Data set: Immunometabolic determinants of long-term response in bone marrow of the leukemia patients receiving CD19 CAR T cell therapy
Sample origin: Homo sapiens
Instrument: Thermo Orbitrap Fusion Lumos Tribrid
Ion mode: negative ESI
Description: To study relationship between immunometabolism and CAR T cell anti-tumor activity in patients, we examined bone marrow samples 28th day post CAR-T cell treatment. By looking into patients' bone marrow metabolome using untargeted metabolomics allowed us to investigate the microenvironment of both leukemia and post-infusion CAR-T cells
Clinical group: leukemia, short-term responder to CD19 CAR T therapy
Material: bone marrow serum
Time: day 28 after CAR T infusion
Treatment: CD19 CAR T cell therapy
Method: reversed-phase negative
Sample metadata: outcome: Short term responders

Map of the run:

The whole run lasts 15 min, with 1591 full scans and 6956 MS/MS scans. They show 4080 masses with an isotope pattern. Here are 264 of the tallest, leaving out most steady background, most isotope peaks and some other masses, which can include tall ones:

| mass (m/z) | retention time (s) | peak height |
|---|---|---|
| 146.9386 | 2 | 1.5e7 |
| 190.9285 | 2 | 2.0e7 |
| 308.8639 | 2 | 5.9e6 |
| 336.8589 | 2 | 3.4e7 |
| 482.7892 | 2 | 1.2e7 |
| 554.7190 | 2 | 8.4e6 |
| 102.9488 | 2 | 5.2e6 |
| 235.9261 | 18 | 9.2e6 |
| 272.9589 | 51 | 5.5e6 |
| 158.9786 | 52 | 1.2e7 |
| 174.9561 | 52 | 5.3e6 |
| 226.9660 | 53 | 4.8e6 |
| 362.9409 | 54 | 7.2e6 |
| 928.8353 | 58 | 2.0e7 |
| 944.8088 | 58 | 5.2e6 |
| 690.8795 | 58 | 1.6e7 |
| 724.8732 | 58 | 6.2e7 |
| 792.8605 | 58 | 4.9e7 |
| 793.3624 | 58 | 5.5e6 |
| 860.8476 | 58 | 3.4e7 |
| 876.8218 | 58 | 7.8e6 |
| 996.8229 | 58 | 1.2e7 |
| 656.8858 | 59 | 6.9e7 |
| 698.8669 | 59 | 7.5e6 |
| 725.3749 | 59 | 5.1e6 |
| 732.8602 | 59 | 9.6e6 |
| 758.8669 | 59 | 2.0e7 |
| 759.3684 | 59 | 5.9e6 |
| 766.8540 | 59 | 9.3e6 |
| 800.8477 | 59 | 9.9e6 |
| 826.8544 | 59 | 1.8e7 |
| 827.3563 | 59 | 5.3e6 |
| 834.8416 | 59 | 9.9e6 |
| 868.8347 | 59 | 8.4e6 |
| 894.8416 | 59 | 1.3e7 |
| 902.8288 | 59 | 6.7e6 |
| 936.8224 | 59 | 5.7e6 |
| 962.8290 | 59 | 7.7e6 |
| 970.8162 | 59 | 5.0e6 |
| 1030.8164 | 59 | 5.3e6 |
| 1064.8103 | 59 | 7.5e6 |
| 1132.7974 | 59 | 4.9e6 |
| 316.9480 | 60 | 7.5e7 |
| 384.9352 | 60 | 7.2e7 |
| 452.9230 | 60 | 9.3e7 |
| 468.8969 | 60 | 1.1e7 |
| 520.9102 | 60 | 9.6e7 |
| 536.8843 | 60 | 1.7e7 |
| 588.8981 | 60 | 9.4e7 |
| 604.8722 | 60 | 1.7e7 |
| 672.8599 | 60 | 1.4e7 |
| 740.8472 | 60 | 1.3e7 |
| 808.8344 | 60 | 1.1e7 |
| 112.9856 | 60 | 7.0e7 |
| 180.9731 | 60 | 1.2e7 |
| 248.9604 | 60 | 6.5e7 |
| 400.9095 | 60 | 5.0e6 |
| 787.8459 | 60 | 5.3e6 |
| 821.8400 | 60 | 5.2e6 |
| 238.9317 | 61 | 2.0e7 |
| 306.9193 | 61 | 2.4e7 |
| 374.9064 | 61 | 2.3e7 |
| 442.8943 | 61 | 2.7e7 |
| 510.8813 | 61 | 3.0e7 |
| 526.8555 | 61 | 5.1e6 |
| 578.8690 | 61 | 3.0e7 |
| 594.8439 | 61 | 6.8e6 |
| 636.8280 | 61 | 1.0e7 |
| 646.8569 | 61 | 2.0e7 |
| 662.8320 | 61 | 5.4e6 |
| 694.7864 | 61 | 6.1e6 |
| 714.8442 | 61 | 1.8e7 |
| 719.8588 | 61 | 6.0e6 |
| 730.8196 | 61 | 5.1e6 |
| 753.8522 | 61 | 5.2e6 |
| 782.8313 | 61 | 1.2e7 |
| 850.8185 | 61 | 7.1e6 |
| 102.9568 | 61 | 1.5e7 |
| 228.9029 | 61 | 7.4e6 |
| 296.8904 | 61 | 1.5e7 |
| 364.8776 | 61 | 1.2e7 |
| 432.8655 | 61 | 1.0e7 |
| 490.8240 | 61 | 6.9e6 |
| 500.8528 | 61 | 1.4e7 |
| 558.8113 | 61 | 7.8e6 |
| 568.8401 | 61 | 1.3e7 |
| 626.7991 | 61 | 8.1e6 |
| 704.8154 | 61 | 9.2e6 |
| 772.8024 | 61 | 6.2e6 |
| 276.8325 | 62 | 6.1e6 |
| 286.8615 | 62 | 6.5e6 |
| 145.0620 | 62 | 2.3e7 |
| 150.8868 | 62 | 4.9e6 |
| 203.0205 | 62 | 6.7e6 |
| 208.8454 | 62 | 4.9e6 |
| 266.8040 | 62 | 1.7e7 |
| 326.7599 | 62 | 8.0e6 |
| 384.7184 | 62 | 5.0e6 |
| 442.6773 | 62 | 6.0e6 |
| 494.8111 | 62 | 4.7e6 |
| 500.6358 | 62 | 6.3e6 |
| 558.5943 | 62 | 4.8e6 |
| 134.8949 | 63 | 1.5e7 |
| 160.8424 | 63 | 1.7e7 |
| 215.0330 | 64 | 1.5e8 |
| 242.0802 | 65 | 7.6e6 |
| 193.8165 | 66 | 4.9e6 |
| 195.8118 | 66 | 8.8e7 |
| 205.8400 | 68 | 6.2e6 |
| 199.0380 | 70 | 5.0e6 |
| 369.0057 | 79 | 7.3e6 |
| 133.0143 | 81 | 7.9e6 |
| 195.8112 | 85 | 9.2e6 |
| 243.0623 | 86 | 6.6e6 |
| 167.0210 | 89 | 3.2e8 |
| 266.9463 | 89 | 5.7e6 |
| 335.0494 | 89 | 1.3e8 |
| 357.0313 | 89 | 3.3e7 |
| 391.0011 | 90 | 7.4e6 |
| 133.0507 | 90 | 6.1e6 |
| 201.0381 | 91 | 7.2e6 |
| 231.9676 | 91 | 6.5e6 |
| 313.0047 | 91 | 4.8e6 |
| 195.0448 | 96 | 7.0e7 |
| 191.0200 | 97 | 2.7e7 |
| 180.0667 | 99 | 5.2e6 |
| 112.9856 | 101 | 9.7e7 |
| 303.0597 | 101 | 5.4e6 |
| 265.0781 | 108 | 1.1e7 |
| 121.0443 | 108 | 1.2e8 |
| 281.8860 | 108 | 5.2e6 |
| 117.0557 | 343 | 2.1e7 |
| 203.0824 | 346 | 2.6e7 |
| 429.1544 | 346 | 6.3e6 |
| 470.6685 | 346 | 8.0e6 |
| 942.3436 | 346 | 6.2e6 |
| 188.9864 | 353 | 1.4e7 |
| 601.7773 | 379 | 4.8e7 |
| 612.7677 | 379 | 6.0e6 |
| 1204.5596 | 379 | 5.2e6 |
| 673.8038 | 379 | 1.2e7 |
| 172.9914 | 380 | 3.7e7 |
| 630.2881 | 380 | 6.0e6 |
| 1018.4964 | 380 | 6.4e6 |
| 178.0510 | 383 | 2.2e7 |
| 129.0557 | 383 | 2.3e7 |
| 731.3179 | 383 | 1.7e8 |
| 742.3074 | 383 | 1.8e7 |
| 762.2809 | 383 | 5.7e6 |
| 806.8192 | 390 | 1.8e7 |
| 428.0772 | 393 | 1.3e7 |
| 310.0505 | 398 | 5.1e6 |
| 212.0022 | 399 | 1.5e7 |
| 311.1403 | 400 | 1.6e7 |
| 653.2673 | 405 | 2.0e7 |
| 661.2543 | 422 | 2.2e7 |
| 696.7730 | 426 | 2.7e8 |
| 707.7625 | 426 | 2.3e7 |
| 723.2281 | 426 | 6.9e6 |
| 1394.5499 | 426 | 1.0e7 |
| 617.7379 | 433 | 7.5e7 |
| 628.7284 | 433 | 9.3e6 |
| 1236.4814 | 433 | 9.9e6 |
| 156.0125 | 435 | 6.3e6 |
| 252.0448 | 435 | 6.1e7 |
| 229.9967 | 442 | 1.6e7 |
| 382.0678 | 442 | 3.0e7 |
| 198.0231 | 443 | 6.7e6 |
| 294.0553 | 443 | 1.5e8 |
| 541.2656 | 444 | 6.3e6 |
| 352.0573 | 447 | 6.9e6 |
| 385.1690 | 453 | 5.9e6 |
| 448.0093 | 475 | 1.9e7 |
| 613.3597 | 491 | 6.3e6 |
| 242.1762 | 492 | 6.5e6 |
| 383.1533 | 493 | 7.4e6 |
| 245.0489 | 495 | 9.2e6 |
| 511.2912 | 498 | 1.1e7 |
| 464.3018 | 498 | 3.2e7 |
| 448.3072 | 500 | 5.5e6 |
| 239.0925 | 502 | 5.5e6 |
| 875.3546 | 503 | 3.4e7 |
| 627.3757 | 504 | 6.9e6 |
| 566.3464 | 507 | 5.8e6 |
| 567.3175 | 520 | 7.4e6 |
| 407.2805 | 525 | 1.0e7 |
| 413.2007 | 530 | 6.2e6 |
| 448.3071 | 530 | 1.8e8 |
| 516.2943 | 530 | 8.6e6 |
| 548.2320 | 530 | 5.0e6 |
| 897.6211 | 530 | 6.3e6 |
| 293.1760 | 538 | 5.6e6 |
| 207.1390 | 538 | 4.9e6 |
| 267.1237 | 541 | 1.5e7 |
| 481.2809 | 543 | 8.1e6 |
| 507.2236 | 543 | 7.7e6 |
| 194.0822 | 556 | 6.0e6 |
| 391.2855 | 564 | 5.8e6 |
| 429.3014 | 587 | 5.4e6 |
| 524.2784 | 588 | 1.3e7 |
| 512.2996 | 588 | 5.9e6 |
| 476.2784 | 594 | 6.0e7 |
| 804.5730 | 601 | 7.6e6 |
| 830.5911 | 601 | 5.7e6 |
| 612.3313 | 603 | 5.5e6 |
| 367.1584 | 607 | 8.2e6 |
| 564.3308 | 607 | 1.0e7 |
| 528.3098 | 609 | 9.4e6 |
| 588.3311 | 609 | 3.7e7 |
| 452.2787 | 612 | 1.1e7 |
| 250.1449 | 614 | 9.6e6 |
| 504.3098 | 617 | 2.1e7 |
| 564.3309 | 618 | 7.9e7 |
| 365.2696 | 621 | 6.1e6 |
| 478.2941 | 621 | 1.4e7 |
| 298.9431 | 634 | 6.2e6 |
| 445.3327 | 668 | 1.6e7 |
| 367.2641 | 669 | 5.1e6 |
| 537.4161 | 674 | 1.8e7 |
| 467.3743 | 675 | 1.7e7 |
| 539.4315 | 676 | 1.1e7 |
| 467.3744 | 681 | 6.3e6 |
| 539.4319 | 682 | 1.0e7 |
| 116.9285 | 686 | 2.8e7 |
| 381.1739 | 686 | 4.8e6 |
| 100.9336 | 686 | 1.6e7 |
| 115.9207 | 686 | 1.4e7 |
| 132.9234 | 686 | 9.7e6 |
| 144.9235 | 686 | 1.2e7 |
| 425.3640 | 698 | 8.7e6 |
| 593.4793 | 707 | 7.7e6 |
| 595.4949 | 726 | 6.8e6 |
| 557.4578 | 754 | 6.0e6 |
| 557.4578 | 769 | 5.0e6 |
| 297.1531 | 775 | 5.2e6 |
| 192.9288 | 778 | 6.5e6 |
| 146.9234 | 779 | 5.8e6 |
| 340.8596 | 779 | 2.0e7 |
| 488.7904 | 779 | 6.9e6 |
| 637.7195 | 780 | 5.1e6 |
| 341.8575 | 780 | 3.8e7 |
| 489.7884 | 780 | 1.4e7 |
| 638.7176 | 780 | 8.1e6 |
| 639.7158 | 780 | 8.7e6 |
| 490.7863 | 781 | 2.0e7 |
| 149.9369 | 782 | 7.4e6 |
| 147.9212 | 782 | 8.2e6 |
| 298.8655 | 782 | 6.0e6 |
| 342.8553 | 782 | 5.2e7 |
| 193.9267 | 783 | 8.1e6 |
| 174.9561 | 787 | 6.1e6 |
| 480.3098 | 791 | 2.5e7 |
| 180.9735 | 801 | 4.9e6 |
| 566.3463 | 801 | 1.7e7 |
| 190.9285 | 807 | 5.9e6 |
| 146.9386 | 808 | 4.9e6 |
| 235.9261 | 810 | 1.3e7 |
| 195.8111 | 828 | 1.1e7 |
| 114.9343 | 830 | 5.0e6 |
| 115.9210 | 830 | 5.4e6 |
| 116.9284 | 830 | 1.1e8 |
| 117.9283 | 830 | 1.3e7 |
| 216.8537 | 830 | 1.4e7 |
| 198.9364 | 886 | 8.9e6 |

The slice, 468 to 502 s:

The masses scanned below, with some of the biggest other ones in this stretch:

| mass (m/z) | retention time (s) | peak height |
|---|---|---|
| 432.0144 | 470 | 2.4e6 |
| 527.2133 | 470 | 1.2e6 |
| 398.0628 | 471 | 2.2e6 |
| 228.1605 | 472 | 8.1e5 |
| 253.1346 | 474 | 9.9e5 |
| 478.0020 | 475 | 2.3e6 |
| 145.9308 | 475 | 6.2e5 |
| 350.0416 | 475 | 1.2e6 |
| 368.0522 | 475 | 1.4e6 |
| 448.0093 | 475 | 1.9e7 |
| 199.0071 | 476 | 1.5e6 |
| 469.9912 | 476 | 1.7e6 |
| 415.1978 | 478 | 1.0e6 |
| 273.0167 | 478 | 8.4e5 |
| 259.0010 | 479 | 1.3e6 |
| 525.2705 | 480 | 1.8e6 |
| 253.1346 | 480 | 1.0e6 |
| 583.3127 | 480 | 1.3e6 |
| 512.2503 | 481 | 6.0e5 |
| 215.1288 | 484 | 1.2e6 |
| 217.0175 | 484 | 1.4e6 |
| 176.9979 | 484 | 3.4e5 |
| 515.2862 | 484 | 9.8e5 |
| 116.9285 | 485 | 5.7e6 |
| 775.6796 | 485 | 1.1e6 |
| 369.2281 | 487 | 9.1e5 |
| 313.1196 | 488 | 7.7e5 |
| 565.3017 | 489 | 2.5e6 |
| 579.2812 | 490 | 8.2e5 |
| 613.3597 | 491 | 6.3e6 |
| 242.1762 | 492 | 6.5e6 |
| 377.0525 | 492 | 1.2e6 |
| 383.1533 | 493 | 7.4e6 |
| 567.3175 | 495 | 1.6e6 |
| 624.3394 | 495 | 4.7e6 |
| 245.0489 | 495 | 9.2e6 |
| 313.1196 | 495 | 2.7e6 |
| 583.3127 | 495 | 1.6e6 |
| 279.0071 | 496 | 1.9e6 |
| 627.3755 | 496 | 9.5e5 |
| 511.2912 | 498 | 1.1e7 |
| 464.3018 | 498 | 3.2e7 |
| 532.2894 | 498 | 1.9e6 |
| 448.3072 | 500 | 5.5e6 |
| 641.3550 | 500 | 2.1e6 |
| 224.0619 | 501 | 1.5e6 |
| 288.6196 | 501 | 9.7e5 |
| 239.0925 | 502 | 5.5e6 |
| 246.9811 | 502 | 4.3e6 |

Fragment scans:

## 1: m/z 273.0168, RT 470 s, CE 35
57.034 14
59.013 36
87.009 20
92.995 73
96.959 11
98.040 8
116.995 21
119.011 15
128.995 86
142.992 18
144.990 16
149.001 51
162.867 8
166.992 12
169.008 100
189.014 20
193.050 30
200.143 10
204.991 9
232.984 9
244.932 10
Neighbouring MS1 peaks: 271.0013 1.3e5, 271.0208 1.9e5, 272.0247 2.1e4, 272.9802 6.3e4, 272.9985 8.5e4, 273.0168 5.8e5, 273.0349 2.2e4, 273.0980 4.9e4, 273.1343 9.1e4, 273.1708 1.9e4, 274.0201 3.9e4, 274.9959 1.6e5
Losses from the precursor: HPO3 to 193.050.

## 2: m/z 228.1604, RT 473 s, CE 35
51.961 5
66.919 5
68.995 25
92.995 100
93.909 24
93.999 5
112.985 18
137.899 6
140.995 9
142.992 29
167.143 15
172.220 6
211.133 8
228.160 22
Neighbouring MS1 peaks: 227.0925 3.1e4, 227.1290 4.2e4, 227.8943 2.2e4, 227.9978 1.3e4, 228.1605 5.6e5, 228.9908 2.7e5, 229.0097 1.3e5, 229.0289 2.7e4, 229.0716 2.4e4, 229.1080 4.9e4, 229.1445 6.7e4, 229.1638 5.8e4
Ion C12H22NO3-, likely [M-H]- of C12H23NO3; structure open. Much of the strong signal is not assigned to this ion.

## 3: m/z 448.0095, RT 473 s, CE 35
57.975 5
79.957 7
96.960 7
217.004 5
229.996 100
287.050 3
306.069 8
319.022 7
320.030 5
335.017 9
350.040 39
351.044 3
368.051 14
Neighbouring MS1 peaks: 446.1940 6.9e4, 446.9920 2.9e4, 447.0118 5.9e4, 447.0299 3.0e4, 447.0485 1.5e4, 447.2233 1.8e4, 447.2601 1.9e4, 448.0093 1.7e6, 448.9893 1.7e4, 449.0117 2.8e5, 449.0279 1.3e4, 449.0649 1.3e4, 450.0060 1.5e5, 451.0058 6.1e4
Tentatively COc1c(OS(=O)(=O)O)ccnc1CS(=O)c1nc2ccc(OC(F)F)cc2[nH]1 or a related isomer (C15H13F2N3O7S2, [M-H]-). (p = 0.53).
Structure candidates for C15H13F2N3O7S2 [M-H]-, most likely first: 38% COc1c(OS(=O)(=O)O)ccnc1CS(=O)c1nc2ccc(OC(F)F)cc2[nH]1; 62% something else
Assigned peaks: 368.051: C15H12F2N3O4S- loss of SO3; 306.069: C14H10F2N3O3-; 96.960: HO4S-; 57.975: CNS-

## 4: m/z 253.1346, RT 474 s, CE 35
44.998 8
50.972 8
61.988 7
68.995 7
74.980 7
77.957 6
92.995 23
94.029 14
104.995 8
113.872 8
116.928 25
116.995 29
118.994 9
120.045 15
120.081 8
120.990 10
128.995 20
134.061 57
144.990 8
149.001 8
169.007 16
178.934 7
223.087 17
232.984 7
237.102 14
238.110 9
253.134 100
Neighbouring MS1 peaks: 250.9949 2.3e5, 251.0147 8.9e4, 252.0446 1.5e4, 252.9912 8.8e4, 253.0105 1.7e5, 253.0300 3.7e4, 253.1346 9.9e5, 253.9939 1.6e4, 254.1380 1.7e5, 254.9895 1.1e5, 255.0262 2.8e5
Composition C16H17N2O-; not identified further.

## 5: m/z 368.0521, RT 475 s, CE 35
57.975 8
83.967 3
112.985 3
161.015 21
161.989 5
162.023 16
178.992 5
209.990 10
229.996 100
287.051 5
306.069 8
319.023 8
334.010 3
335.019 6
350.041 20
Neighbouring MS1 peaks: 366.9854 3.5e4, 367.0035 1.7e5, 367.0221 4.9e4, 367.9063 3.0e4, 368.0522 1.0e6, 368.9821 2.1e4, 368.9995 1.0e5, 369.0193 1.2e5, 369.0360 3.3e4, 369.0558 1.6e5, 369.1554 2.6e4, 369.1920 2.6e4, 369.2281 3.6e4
Elutes with scan 3, whose fragments include this mass, so it may be a piece broken off in the ion source. Without that clue: Best ion formula, uncertain: C15H12F2N3O4S-. Possibly formed in the source. (p = 0.87).
Assigned peaks: 229.996: C8H4F2N2O2S-•; 162.023: C5H8NO3S-; 57.975: CNS-

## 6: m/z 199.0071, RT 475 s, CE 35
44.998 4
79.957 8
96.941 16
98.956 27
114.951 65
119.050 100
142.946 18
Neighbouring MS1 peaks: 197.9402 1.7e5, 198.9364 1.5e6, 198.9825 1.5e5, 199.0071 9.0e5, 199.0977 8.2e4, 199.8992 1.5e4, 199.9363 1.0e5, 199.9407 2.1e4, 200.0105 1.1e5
Ion C8H7O4S-, likely [M-H]- of C8H8O4S; structure open. Much of the strong signal is not assigned to this ion. The spectrum may be mixed.

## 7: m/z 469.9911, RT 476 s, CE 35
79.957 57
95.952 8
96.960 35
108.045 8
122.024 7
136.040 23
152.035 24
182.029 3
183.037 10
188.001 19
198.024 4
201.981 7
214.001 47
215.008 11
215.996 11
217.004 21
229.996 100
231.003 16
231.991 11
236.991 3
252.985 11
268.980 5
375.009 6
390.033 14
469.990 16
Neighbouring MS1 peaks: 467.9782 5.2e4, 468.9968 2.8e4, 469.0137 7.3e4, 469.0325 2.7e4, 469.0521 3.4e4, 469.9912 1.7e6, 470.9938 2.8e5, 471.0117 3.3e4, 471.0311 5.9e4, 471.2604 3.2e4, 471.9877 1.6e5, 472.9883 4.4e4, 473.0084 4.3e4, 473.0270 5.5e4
Comes out with scan 3, and the two masses fit one molecule, C15H13F2N3O7S2, as [M-H]- there and [M+Na-2H]- here. [M+Na-2H]- of C15H13F2N3O7S2; best candidate, uncertain: COc1c(OS(=O)(=O)O)ccnc1CS(=O)c1nc2ccc(OC(F)F)cc2[nH]1. Another ion of the same compound would help confirm this. (p = 0.60).
Assigned peaks: 469.990: precursor; 390.033: C15H11F2N3NaO4S- loss of SO3; 375.009: C13H9F2N2O7S- loss of C2H2NNaS; 231.991: C7H6NO6S-; 215.996: C7H6NO5S-; 136.040: C7H6NO2-; 122.024: C6H4NO2-; 108.045: C6H6NO-; 96.960: HO4S-

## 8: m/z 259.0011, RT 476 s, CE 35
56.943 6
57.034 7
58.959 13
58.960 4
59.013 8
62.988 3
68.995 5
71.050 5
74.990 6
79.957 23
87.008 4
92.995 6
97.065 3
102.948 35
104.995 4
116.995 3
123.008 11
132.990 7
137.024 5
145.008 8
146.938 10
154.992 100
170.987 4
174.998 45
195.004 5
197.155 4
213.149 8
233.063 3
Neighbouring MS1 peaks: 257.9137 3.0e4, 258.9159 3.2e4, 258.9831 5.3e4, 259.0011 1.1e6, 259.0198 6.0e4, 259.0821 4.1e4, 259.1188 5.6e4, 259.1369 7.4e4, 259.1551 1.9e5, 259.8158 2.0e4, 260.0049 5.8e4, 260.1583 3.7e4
No confident match or formula.

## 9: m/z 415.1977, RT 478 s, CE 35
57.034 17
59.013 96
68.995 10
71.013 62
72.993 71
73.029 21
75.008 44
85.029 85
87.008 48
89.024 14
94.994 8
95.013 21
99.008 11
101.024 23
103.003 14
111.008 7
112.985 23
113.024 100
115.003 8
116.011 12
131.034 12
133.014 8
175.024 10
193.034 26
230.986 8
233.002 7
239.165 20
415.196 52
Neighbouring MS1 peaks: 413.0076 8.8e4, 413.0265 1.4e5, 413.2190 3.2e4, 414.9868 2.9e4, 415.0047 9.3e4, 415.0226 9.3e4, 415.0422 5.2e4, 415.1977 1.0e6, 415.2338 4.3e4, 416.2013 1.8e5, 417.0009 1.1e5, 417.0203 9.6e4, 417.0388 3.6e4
Ion C20H31O9-, likely [M-H]- of C20H32O9; structure open. (p = 0.96).
Assigned peaks: 415.196: precursor; 239.165: C14H23O3-; 193.034: C6H9O7-; 175.024: C6H7O6-; 133.014: C4H5O5-; 131.034: C5H7O4-; 115.003: C4H3O4-; 113.024: C5H5O3-; 111.008: C5H3O3-; 103.003: C3H3O4-; 101.024: C4H5O3-; 99.008: C4H3O3-; 95.013: C5H3O2-; 89.024: C3H5O3-; 87.008: C3H3O3-; 85.029: C4H5O2-; 75.008: C2H3O3-; 73.029: C3H5O2-; 72.993: C2HO3-; 71.013: C3H3O2-; 59.013: C2H3O2-; 57.034: C3H5O-

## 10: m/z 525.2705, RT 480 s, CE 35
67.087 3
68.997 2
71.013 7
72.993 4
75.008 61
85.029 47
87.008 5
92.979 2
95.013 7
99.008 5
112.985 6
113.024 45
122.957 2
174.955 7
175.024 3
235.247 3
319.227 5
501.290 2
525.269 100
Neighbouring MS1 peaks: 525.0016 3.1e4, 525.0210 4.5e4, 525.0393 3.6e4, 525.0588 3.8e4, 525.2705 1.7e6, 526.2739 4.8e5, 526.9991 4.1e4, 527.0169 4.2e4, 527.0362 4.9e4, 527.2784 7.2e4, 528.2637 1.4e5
Ion C27H41O10-, likely [M-H]- of C27H42O10; structure open. (p = 0.83).
Assigned peaks: 525.269: precursor; 175.024: C6H7O6-; 113.024: C5H5O3-; 99.008: C4H3O3-; 95.013: C5H3O2-; 87.008: C3H3O3-; 85.029: C4H5O2-; 75.008: C2H3O3-; 72.993: C2HO3-; 71.013: C3H3O2-

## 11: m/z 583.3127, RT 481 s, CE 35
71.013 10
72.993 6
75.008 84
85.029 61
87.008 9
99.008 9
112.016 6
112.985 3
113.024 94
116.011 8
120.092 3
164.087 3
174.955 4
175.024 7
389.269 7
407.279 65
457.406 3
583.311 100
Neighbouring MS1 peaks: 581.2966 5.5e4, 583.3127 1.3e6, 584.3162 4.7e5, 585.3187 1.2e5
Tentatively CC(CCC(=O)O)C1CCC2C3C(OC4OC(C(=O)O)C(O)C(O)C4O)C(O)C4CC(O)CCC4(C)C3CCC12C or a related isomer (C30H48O11, [M-H]-). (p = 0.51). Likely class: Steroids and steroid derivatives.
Structure candidates for C30H48O11 [M-H]-, most likely first: 14% CC(CCC(=O)O)C1CCC2C3C(OC4OC(C(=O)O)C(O)C(O)C4O)C(O)C4CC(O)CCC4(C)C3CCC12C; 5% Cholic acid glucuronide, CC(CCC(=O)O)C1CCC2C3C(O)CC4CC(OC5OC(C(=O)O)C(O)C(O)C5O)CCC4(C)C3CC(O)C12C; 4% hyocholate 6-O-(beta-glucuronate), CC(CCC(=O)O)C1CCC2C3C(O)C(OC4OC(C(=O)O)C(O)C(O)C4O)C4CC(O)CCC4(C)C3CCC12C; 4% hyocholoyl-24-O-(beta-glucuronate), CC(CCC(=O)OC1OC(C(=O)O)C(O)C(O)C1O)C1CCC2C3C(O)C(O)C4CC(O)CCC4(C)C3CCC12C; 73% something else
Assigned peaks: 583.311: precursor; 407.279: C24H39O5-; 175.024: C6H7O6-; 113.024: C5H5O3-; 99.008: C4H3O3-; 87.008: C3H3O3-; 85.029: C4H5O2-; 75.008: C2H3O3-; 72.993: C2HO3-; 71.013: C3H3O2-

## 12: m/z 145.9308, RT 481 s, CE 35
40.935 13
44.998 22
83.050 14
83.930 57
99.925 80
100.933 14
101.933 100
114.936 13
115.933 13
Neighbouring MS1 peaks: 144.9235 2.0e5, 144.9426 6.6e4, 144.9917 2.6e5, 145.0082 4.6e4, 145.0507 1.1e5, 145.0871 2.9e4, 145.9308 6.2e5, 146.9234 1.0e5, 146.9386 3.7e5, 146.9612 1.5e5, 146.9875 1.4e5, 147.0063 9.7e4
Likely inorganic or metal-containing ion. (p = 0.80)

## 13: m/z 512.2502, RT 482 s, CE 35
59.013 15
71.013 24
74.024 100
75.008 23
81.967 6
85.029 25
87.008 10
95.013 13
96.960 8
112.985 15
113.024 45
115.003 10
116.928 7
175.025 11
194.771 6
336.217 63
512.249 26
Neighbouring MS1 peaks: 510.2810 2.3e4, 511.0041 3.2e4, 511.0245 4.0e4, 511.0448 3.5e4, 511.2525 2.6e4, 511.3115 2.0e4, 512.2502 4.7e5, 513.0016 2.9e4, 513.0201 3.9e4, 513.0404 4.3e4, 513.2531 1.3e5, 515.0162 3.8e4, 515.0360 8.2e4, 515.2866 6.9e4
Best ion formula, uncertain: C25H38NO10-. (p = 0.80).
Assigned peaks: 512.249: precursor; 175.025: C6H7O6-; 115.003: C4H3O4-; 113.024: C5H5O3-; 95.013: C5H3O2-; 87.008: C3H3O3-; 85.029: C4H5O2-; 75.008: C2H3O3-; 74.024: C2H4NO2-; 71.013: C3H3O2-; 59.013: C2H3O2-

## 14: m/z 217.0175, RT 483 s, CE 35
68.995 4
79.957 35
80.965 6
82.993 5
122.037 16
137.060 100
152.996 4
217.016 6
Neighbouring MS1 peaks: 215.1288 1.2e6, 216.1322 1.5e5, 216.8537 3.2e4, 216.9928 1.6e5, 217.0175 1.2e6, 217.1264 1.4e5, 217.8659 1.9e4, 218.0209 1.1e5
Ion C8H9O5S-, likely [M-H]- of C8H10O5S; structure open. (p = 0.87). Likely class: Organic sulfuric acids and derivatives.
Structure candidates for C8H10O5S [M-H]-, most likely first: 26% 2-methoxy-4-methylphenol sulfate, COc1cc(C)ccc1OS(=O)(=O)O; 74% something else
Assigned peaks: 217.016: precursor; 137.060: C8H9O2- loss of SO3; 122.037: C7H6O2-•; 80.965: HO3S-

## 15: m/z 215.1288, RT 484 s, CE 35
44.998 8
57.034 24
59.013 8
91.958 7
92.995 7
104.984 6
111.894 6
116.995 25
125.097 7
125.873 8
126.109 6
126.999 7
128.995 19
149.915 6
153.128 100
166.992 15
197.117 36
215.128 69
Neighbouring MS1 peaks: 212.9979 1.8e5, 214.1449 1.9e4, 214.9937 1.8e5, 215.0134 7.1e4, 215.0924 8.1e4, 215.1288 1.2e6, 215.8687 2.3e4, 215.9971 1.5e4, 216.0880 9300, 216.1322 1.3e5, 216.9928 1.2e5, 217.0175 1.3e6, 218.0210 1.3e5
[M-H]- of C11H20O4, probably Undecanedioic acid, O=C(O)CCCCCCCCCC(=O)O. (p = 0.70). Likely class: Fatty Acyls.
Structure candidates for C11H20O4 [M-H]-, most likely first: 70% Undecanedioic acid, O=C(O)CCCCCCCCCC(=O)O; 30% something else
Assigned peaks: 215.128: precursor; 197.117: C11H17O3- loss of H2O; 153.128: C10H17O- loss of CH2O3; 125.097: C8H13O- loss of C3H6O3; 59.013: C2H3O2- acetate or sugar cross-ring ion; 57.034: C3H5O-; 44.998: CHO2-

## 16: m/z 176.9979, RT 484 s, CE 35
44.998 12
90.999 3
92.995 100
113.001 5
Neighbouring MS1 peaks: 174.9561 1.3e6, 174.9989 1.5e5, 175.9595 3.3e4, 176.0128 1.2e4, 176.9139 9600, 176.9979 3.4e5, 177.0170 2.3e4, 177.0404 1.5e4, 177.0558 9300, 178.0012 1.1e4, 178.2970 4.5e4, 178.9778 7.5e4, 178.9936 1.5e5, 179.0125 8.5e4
Composition C4H2F5O2-; not identified further. (p = 0.99).
Assigned peaks: 113.001: C3HF4- loss of CHFO2; 92.995: C3F3- loss of CH2F2O2; 44.998: CHO2-

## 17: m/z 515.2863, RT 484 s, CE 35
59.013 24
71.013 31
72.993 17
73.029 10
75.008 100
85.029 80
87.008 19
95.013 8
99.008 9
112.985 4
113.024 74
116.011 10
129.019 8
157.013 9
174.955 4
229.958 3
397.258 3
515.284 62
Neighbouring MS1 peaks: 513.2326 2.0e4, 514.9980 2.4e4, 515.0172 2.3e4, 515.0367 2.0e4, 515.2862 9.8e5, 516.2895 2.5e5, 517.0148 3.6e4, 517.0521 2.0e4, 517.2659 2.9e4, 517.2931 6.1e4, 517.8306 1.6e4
Ion C26H43O10-, likely [M-H]- of C26H44O10; structure open. (p = 0.96).
Assigned peaks: 515.284: precursor; 157.013: C6H5O5-; 129.019: C5H5O4-; 113.024: C5H5O3-; 99.008: C4H3O3-; 95.013: C5H3O2-; 87.008: C3H3O3-; 85.029: C4H5O2-; 75.008: C2H3O3-; 73.029: C3H5O2-; 72.993: C2HO3-; 71.013: C3H3O2-; 59.013: C2H3O2-

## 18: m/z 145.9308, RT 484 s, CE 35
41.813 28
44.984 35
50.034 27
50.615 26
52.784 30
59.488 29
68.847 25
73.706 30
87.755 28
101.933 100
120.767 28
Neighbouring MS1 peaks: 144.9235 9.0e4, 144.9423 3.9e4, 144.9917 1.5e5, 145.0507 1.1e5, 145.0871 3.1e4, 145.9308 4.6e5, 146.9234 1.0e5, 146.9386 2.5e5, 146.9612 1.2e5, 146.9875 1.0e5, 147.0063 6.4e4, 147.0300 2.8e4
Likely inorganic or metal-containing ion. This scan alone may not settle the call. (p = 0.78)

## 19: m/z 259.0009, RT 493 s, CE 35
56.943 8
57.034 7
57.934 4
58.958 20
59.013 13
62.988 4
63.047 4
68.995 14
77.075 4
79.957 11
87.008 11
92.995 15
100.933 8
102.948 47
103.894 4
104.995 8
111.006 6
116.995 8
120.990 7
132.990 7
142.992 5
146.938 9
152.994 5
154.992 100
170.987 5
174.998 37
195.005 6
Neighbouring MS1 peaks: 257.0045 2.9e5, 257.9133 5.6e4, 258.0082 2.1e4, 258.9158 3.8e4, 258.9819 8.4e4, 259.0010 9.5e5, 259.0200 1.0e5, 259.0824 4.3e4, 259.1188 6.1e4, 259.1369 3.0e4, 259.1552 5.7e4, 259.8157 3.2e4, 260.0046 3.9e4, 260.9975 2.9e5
Unassigned.

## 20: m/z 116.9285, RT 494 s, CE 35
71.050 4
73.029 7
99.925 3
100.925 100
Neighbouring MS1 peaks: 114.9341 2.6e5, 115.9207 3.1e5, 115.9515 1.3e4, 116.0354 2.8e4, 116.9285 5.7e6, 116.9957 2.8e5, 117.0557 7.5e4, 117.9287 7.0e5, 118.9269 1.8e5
Likely inorganic or metal-containing ion. (p = 0.80)

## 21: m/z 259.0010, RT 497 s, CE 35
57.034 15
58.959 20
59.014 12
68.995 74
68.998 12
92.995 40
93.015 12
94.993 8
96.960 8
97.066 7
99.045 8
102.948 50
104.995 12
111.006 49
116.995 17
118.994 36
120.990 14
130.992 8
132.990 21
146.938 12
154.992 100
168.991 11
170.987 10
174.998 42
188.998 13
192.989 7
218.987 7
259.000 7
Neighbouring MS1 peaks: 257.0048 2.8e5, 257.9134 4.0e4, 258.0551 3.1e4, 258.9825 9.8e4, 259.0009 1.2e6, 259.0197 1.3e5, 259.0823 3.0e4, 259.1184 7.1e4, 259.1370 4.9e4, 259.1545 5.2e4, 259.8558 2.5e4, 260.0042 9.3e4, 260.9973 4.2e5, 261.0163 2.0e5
Not annotated.

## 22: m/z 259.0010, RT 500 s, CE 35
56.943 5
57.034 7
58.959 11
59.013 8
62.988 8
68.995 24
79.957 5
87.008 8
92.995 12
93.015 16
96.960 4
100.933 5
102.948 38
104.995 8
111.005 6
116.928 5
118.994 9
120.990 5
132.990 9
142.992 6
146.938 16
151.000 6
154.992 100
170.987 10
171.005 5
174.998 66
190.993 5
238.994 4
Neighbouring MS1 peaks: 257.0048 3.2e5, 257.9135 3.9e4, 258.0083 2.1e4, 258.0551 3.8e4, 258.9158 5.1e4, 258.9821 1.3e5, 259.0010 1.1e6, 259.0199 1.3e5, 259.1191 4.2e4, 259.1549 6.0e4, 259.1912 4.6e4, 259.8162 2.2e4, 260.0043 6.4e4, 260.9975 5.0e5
No confident match or formula.

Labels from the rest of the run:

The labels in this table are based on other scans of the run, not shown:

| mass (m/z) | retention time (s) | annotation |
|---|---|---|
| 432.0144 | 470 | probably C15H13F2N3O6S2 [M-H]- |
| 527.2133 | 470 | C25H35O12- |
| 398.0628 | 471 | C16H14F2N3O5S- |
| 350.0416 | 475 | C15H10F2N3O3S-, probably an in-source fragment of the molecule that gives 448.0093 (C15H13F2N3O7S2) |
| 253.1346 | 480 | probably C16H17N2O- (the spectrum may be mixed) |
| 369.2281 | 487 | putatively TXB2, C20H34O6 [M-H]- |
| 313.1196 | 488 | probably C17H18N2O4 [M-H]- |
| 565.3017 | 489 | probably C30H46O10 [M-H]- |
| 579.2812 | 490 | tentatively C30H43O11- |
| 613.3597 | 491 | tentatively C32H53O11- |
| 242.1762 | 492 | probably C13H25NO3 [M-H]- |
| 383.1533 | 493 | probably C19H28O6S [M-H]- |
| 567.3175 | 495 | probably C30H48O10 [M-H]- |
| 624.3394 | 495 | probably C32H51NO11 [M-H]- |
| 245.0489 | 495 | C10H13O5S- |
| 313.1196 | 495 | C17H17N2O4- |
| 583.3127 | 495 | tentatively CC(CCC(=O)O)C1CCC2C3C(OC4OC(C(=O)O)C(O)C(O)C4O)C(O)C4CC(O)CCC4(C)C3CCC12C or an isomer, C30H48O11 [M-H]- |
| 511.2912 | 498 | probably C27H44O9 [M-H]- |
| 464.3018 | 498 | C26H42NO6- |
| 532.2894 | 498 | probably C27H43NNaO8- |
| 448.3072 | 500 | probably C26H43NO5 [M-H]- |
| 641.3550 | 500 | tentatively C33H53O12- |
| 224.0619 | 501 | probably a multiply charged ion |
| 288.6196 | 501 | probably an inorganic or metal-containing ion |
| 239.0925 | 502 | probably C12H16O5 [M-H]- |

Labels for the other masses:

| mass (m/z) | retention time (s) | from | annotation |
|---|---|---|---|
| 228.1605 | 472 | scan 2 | probably C12H23NO3 [M-H]- (the spectrum may be mixed) |
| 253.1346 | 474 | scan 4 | probably C16H17N2O- |
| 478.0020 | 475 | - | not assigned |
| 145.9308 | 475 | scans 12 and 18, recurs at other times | probably an inorganic or metal-containing ion (perhaps background, or a peak's tail) |
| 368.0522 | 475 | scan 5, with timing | C15H12F2N3O4S-, probably an in-source fragment of the molecule that gives 448.0093 (C15H13F2N3O7S2) |
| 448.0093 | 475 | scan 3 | tentatively COc1c(OS(=O)(=O)O)ccnc1CS(=O)c1nc2ccc(OC(F)F)cc2[nH]1 or an isomer, C15H13F2N3O7S2 [M-H]- |
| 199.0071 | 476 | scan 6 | probably C8H8O4S [M-H]- (the spectrum may be mixed) |
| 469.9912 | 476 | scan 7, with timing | probably [M+Na-2H]- of the molecule that gives 448.0093 (C15H13F2N3O7S2) |
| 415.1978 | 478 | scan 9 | probably C20H32O9 [M-H]- |
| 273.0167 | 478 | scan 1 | not assigned |
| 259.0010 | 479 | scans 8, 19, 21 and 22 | not assigned |
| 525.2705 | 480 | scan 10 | probably C27H42O10 [M-H]- |
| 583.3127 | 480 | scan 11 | tentatively CC(CCC(=O)O)C1CCC2C3C(OC4OC(C(=O)O)C(O)C(O)C4O)C(O)C4CC(O)CCC4(C)C3CCC12C or an isomer, C30H48O11 [M-H]- |
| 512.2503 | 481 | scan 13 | tentatively C25H38NO10- |
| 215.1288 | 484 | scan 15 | likely Undecanedioic acid, C11H20O4 [M-H]- |
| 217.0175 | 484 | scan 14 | probably C8H10O5S [M-H]- |
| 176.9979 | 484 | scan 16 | C4H2F5O2- |
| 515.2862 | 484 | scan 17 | probably C26H44O10 [M-H]- |
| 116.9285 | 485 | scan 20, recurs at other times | probably an inorganic or metal-containing ion (perhaps background, or a peak's tail) |
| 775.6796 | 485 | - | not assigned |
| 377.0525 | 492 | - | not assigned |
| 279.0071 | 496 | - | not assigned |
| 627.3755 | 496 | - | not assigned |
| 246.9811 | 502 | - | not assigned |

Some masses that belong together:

- At 475 s, 4 masses probably come from one molecule, tentatively COc1c(OS(=O)(=O)O)ccnc1CS(=O)c1nc2ccc(OC(F)F)cc2[nH]1 or an isomer (C15H13F2N3O7S2): 448.0093 [M-H]-, 469.9912 [M+Na-2H]-, 350.0416 fragment and 368.0522 fragment.